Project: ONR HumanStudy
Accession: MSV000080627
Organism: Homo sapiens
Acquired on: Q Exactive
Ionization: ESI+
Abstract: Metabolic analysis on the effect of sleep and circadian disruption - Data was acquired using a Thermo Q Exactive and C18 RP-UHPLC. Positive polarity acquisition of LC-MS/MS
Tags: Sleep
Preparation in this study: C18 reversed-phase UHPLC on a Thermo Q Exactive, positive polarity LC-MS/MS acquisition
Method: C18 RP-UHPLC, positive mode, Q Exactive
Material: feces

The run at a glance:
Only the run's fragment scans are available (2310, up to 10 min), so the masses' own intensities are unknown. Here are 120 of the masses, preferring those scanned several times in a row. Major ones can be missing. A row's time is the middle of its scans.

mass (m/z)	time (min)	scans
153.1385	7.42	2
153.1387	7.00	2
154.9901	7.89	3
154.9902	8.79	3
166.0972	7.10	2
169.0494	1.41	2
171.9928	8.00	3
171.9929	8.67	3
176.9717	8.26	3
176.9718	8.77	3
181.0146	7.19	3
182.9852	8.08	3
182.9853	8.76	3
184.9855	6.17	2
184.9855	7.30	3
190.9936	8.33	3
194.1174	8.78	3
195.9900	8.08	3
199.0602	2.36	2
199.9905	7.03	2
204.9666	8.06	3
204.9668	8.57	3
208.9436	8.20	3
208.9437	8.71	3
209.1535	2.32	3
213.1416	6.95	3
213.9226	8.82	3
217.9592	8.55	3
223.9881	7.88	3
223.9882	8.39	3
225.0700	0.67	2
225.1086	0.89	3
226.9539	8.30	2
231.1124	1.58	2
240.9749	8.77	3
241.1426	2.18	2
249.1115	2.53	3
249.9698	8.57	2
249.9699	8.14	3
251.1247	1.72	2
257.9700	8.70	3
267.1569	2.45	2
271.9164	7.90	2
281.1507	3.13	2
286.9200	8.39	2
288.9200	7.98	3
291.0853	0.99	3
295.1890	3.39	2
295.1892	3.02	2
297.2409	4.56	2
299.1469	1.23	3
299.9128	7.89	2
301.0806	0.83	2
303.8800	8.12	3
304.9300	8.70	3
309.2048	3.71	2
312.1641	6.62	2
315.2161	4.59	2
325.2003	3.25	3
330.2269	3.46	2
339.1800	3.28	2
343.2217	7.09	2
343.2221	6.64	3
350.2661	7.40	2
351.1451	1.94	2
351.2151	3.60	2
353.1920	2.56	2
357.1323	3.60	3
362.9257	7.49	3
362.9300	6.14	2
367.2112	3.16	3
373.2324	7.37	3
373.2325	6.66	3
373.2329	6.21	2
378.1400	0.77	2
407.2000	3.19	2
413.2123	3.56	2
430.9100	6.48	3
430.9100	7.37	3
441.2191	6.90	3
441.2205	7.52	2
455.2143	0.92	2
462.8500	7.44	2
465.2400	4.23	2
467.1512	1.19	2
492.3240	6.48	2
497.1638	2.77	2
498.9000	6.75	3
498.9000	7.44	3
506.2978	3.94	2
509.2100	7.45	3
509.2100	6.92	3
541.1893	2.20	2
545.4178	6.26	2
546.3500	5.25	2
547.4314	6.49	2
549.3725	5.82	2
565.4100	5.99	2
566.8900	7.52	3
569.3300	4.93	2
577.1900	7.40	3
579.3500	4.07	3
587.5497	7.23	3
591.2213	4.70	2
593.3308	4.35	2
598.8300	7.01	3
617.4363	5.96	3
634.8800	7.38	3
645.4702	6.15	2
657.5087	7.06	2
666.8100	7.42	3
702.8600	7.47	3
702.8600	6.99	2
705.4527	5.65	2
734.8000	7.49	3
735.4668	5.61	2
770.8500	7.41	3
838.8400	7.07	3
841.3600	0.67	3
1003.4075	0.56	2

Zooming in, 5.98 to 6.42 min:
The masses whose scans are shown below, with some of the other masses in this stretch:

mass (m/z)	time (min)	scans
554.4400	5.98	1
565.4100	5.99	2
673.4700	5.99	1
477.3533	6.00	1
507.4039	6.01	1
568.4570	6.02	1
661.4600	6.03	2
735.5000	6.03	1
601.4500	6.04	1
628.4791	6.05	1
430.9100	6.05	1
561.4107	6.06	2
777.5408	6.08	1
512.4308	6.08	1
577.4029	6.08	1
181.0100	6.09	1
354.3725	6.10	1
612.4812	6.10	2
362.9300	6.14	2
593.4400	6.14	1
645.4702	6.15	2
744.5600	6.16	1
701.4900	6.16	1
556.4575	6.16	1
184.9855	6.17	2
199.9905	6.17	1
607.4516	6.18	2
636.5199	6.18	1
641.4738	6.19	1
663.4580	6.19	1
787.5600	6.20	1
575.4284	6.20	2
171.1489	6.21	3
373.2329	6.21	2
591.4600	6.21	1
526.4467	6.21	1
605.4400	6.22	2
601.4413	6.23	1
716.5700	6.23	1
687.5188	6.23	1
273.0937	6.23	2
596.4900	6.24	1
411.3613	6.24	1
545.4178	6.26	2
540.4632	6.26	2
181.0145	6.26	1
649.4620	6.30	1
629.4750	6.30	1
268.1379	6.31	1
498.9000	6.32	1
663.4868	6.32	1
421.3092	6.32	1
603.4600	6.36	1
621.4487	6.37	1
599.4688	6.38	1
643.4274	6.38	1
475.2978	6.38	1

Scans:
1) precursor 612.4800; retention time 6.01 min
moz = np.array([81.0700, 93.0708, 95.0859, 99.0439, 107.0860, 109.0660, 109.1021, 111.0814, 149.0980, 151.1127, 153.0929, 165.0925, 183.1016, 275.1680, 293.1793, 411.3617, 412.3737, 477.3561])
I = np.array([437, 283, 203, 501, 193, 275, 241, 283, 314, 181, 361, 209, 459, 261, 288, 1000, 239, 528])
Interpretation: Composition C35H66NO7+; not identified further.
Fragment ions: 293.1793 = C20H23NO+• | 275.1680 = C20H21N+• | 183.1016 = C10H15O3+ | 151.1127 = C10H15O+ | 111.0814 = C7H11O+ | 109.1021 = C8H13+ | 107.0860 = C8H11+ | 99.0439 = C5H7O2+ | 95.0859 = C7H11+ | 93.0708 = C7H9+ | 81.0700 = C6H9+

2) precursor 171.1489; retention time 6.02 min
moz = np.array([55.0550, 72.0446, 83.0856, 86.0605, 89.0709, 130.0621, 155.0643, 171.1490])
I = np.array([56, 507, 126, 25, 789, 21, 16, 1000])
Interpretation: Ion C9H19N2O+, likely [M+H]+ of C9H18N2O; structure open.
Possible structures for C9H18N2O [M+H]+ (probability): 3-Cyclohexyl-1,1-dimethylurea, CN(C)C(=O)NC1CCCCC1, p=28% | something else, p=72%
Fragment ions: 171.1490 = precursor | 89.0709 = C3H9N2O+ (C6H10 lost) | 83.0856 = C6H11+ (C3H8N2O lost) | 72.0446 = C3H6NO+ (C6H13N lost) | 55.0550 = C4H7+

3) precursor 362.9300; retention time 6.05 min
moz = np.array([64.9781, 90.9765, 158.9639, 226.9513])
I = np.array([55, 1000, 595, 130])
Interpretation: Likely salt cluster ion.

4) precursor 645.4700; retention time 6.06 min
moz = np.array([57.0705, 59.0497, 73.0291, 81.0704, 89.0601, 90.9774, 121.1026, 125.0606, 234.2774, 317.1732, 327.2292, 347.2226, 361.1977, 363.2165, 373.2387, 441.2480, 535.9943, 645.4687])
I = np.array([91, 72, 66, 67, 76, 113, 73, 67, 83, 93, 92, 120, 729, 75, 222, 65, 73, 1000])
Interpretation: Small ions: 125.0606 C7H9O2+, 89.0601 C4H9O2+, 81.0704 C6H9+, 73.0291 C3H5O2+, 59.0497 C3H7O+, 57.0705 C4H9+.

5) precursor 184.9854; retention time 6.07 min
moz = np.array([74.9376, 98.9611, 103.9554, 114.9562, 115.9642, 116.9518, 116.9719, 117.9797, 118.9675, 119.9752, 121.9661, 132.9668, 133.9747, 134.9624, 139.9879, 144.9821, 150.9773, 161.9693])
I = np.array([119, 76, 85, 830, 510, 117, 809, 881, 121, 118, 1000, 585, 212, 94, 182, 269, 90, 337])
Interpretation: Likely inorganic or metal-containing ion.

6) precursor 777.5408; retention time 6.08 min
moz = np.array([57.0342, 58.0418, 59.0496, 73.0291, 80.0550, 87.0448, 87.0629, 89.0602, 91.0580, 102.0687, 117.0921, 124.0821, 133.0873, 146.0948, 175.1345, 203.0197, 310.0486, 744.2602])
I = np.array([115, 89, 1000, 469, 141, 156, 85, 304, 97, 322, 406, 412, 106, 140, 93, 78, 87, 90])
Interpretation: Tentative composition C45H78O8P+. Another ion of the same compound would help confirm this.
Fragment ions: 87.0448 = C4H7O2+ | 73.0291 = C3H5O2+ | 59.0496 = C3H7O+ | 57.0342 = C3H5O+

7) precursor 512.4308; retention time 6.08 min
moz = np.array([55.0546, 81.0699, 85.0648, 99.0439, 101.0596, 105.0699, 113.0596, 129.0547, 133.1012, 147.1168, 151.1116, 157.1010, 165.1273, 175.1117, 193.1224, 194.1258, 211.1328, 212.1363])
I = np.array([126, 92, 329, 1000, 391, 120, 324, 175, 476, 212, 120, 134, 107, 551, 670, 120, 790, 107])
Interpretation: Ion C30H58NO5+, likely [M+NH4]+ of C30H54O5; structure open.
Fragment ions: 211.1328 = C12H19O3+ | 193.1224 = C12H17O2+ | 175.1117 = C12H15O+ | 165.1273 = C11H17O+ | 157.1010 = C12H13+ | 151.1116 = C10H15O+ | 147.1168 = C11H15+ | 133.1012 = C10H13+ | 129.0547 = C6H9O3+ | 113.0596 = C6H9O2+ | 105.0699 = C8H9+ | 101.0596 = C5H9O2+ | 99.0439 = C5H7O2+ | 85.0648 = C5H9O+ | 81.0699 = C6H9+ | 55.0546 = C4H7+

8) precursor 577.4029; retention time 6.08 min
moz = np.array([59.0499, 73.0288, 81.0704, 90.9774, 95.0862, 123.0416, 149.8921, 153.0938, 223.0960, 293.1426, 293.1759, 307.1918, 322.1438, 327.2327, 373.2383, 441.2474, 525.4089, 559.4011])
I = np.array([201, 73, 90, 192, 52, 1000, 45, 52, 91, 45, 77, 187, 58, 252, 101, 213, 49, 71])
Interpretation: Small ions: 95.0862 C7H11+, 81.0704 C6H9+, 73.0288 C3H5O2+, 59.0499 C3H7O+.

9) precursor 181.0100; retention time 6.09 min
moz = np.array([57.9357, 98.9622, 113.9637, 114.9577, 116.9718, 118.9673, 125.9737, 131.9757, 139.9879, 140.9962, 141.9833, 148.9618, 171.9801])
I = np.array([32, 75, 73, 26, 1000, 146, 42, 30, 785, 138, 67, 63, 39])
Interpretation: Likely inorganic or metal-containing ion. A better scan would help confirm this.

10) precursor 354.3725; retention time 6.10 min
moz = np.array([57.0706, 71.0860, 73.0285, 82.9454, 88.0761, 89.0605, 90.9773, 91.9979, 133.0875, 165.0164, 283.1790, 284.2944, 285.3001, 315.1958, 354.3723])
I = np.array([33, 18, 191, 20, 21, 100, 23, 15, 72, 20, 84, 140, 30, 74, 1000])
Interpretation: Tentative composition C23H48NO+. A better scan would help confirm this.

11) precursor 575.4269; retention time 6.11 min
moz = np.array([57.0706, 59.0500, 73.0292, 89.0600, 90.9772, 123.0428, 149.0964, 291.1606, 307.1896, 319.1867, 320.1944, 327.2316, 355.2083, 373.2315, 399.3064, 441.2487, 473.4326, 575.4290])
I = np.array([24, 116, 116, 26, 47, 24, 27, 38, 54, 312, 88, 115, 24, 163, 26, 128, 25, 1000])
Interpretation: Tentative composition C35H59O6+.

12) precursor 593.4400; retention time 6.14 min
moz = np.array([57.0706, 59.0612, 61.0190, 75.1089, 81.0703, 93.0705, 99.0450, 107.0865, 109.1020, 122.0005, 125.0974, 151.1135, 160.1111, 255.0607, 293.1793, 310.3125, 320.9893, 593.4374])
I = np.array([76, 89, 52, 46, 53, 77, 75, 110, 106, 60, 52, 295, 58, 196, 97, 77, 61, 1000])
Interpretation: Small ions: 109.1020 C8H13+, 107.0865 C8H11+, 99.0450 C5H7O2+, 93.0705 C7H9+, 81.0703 C6H9+, 59.0612 C2H7N2+, 57.0706 C4H9+.

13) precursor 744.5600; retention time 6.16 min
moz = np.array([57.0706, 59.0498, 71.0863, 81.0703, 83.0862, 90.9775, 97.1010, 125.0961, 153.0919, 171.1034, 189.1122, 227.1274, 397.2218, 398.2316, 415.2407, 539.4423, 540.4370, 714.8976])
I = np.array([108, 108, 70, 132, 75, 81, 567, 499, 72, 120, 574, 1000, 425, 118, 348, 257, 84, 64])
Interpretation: Tentative composition C41H78NO10+.
Fragment ions: 398.2316 = C24H32NO4+ | 397.2218 = C21H33O7+ | 227.1274 = C12H19O4+ | 189.1122 = C9H17O4+ | 171.1034 = C12H13N+• | 153.0919 = C9H13O2+ | 97.1010 = C7H13+ | 83.0862 = C6H11+ | 81.0703 = C6H9+ | 71.0863 = C5H11+ | 59.0498 = C3H7O+ | 57.0706 = C4H9+

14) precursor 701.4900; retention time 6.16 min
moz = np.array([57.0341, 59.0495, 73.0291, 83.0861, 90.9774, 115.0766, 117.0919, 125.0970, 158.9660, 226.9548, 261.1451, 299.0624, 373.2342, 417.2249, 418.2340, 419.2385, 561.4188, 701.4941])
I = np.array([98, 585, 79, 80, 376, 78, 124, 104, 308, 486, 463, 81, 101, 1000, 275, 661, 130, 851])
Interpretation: Small ions: 117.0919 C6H13O2+, 83.0861 C6H11+, 73.0291 C3H5O2+, 59.0495 C3H7O+, 57.0341 C3H5O+.

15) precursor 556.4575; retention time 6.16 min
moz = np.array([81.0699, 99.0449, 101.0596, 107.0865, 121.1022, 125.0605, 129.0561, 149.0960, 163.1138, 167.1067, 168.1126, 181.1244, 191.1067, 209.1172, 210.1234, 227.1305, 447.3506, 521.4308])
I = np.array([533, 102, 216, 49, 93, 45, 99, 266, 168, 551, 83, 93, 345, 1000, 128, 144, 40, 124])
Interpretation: Ion C32H62NO6+, likely [M+NH4]+ of C32H58O6; structure open.
Fragment ions: 227.1305 = C15H17NO+• | 209.1172 = C12H17O3+ | 191.1067 = C12H15O2+ | 167.1067 = C10H15O2+ | 149.0960 = C10H13O+ | 125.0605 = C7H9O2+ | 121.1022 = C9H13+ | 107.0865 = C8H11+ | 101.0596 = C5H9O2+ | 99.0449 = C5H7O2+ | 81.0699 = C6H9+

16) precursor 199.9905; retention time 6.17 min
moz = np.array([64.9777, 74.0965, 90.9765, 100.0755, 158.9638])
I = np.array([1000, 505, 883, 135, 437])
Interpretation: Likely inorganic or metal-containing ion.

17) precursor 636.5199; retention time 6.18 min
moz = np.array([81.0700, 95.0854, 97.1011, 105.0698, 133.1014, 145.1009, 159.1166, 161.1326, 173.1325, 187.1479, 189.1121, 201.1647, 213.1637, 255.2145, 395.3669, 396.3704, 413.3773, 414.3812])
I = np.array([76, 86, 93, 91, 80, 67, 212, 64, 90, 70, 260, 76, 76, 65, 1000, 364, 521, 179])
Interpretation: Ion C38H70NO6+, likely [M+NH4]+ of C38H66O6; structure open.

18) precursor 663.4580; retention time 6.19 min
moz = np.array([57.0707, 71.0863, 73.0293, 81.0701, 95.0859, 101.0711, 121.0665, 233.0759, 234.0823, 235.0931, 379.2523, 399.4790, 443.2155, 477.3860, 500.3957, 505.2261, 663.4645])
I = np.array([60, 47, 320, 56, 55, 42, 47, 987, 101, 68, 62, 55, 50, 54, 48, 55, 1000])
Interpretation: Elutes with scan 17, and together they fit one molecule, C38H66O6, as [M+NH4]+ there and [M+2Na-H]+ here. Without that clue: Small ions: 95.0859 C7H11+, 81.0701 C6H9+, 73.0293 C3H5O2+, 57.0707 C4H9+.

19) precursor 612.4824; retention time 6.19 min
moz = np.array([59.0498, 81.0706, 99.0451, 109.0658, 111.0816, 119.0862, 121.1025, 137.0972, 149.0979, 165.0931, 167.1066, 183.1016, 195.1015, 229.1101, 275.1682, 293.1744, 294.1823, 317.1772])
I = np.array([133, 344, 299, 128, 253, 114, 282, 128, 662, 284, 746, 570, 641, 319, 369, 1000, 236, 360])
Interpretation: Tentative composition C35H66NO7+.
Fragment ions: 294.1823 = C17H26O4+• | 293.1744 = C17H25O4+ | 275.1682 = C20H21N+• | 229.1101 = C14H15NO2+• | 195.1015 = C11H15O3+ | 183.1016 = C10H15O3+ | 167.1066 = C10H15O2+ | 137.0972 = C9H13O+ | 119.0862 = C9H11+ | 109.0658 = C7H9O+ | 99.0451 = C5H7O2+ | 81.0706 = C6H9+ | 59.0498 = C3H7O+

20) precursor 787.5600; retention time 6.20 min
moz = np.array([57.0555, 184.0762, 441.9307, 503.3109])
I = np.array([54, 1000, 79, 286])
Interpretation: Ion C42H80N2O9P+, likely [M+NH4]+ of C42H76NO9P; structure open.
Fragment ions: 184.0762 = C12H10NO+

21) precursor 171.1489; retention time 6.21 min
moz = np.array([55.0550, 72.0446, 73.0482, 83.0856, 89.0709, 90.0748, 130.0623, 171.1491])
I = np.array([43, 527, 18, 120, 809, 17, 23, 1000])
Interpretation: Ion C9H19N2O+, likely [M+H]+ of C9H18N2O; structure open.
Possible structures for C9H18N2O [M+H]+ (probability): 3-Cyclohexyl-1,1-dimethylurea, CN(C)C(=O)NC1CCCCC1, p=28% | something else, p=72%
Fragment ions: 171.1491 = precursor | 89.0709 = C3H9N2O+ (C6H10 lost) | 83.0856 = C6H11+ (C3H8N2O lost) | 72.0446 = C3H6NO+ (C6H13N lost) | 55.0550 = C4H7+

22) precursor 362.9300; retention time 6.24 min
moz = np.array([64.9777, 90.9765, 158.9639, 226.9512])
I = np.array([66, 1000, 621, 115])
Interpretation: Likely salt cluster ion.

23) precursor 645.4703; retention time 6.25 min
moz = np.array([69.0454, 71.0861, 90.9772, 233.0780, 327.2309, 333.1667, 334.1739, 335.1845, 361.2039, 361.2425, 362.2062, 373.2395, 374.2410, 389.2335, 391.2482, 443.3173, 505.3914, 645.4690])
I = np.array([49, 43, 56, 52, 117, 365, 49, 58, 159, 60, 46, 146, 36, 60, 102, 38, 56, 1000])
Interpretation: Small ions: 71.0861 C5H11+, 69.0454 C3H5N2+.

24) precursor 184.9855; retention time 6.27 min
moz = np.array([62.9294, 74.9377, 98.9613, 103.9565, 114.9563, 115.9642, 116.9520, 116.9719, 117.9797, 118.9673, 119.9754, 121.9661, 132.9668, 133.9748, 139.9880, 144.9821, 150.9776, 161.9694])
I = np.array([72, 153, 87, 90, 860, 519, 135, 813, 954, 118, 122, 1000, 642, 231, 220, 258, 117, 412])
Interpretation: Likely inorganic or metal-containing ion.

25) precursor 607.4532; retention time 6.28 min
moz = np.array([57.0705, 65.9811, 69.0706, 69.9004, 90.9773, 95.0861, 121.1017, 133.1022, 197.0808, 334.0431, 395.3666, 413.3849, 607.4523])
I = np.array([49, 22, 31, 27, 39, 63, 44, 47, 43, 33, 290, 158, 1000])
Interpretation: Tentative composition C31H63N2O9+. Another ion of the same compound would help confirm this.
Fragment ions: 607.4523 = precursor | 395.3666 = C29H47+ | 197.0808 = C10H13O4+ | 133.1022 = C10H13+ | 121.1017 = C9H13+ | 95.0861 = C7H11+ | 69.0706 = C5H9+ | 57.0705 = C4H9+

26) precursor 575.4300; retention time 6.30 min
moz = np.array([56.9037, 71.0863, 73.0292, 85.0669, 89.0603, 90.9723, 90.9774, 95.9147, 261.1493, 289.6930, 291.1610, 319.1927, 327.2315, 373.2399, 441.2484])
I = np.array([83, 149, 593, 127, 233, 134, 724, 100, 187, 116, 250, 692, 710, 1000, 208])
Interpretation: Small ions: 89.0603 C4H9O2+, 73.0292 C3H5O2+, 71.0863 C5H11+.

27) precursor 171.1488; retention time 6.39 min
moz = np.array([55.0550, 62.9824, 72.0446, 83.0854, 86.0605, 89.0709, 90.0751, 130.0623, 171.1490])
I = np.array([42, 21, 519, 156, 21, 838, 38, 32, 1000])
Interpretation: Ion C9H19N2O+, likely [M+H]+ of C9H18N2O; structure open.
Possible structures for C9H18N2O [M+H]+ (probability): 3-Cyclohexyl-1,1-dimethylurea, CN(C)C(=O)NC1CCCCC1, p=28% | something else, p=72%
Fragment ions: 171.1490 = precursor | 89.0709 = C3H9N2O+ (C6H10 lost) | 83.0854 = C6H11+ (C3H8N2O lost) | 72.0446 = C3H6NO+ (C6H13N lost) | 55.0550 = C4H7+

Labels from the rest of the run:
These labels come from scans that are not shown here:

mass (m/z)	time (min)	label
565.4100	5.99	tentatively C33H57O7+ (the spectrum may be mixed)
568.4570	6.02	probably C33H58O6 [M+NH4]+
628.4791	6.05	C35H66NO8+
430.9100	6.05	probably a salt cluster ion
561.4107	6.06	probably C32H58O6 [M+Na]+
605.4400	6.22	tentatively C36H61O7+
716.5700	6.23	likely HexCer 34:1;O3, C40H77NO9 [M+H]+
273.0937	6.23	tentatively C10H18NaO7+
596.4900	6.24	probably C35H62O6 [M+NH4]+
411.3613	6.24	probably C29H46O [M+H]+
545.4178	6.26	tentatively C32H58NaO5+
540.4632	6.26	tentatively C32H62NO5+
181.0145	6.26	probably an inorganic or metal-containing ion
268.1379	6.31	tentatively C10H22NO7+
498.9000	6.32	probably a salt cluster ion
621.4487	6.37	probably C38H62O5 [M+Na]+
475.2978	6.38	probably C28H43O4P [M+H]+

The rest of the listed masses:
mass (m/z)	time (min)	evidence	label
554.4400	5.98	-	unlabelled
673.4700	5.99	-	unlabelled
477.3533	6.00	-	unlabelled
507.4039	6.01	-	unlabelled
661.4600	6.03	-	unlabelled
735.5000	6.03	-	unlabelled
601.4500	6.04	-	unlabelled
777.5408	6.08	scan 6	tentatively C45H78O8P+
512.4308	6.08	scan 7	probably C30H54O5 [M+NH4]+
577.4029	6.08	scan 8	unlabelled
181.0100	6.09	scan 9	probably an inorganic or metal-containing ion
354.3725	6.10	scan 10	tentatively C23H48NO+
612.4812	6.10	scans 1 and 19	C35H66NO7+
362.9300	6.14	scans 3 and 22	probably a salt cluster ion
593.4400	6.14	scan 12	unlabelled
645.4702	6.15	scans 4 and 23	unlabelled
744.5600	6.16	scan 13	tentatively C41H78NO10+
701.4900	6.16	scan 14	unlabelled
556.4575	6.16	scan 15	probably C32H58O6 [M+NH4]+
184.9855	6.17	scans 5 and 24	probably an inorganic or metal-containing ion
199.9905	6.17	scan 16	probably an inorganic or metal-containing ion
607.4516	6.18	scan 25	tentatively C31H63N2O9+
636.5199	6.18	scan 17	probably C38H66O6 [M+NH4]+
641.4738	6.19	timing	probably [M+Na]+ of the molecule that gives 636.5199 (C38H66O6)
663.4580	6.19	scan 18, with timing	probably [M+2Na-H]+ of the molecule that gives 636.5199 (C38H66O6)
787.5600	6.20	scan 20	probably C42H76NO9P [M+NH4]+
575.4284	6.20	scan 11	tentatively C35H59O6+
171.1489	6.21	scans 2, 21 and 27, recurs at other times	probably C9H18N2O [M+H]+ (perhaps background, or a peak's tail)
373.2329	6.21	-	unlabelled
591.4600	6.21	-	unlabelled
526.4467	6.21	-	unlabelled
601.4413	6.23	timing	probably [M+Na]+ of the molecule that gives 596.4900 (C35H62O6)
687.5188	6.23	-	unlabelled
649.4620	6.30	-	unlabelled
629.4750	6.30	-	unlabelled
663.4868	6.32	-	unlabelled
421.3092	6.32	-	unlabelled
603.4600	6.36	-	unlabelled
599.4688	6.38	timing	probably [M+H]+ of the molecule that gives 621.4487 (C38H62O5)
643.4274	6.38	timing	probably [M+2Na-H]+ of the molecule that gives 621.4487 (C38H62O5)

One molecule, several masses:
- At 6.18 min, 3 masses probably come from one molecule, C38H66O6: 636.5199 [M+NH4]+, 641.4738 [M+Na]+ and 663.4580 [M+2Na-H]+.
- At 6.24 min, 2 masses probably come from one molecule, C35H62O6: 596.4900 [M+NH4]+ and 601.4413 [M+Na]+.
- At 6.37 min, 3 masses probably come from one molecule, C38H62O5: 621.4487 [M+Na]+, 599.4688 [M+H]+ and 643.4274 [M+2Na-H]+.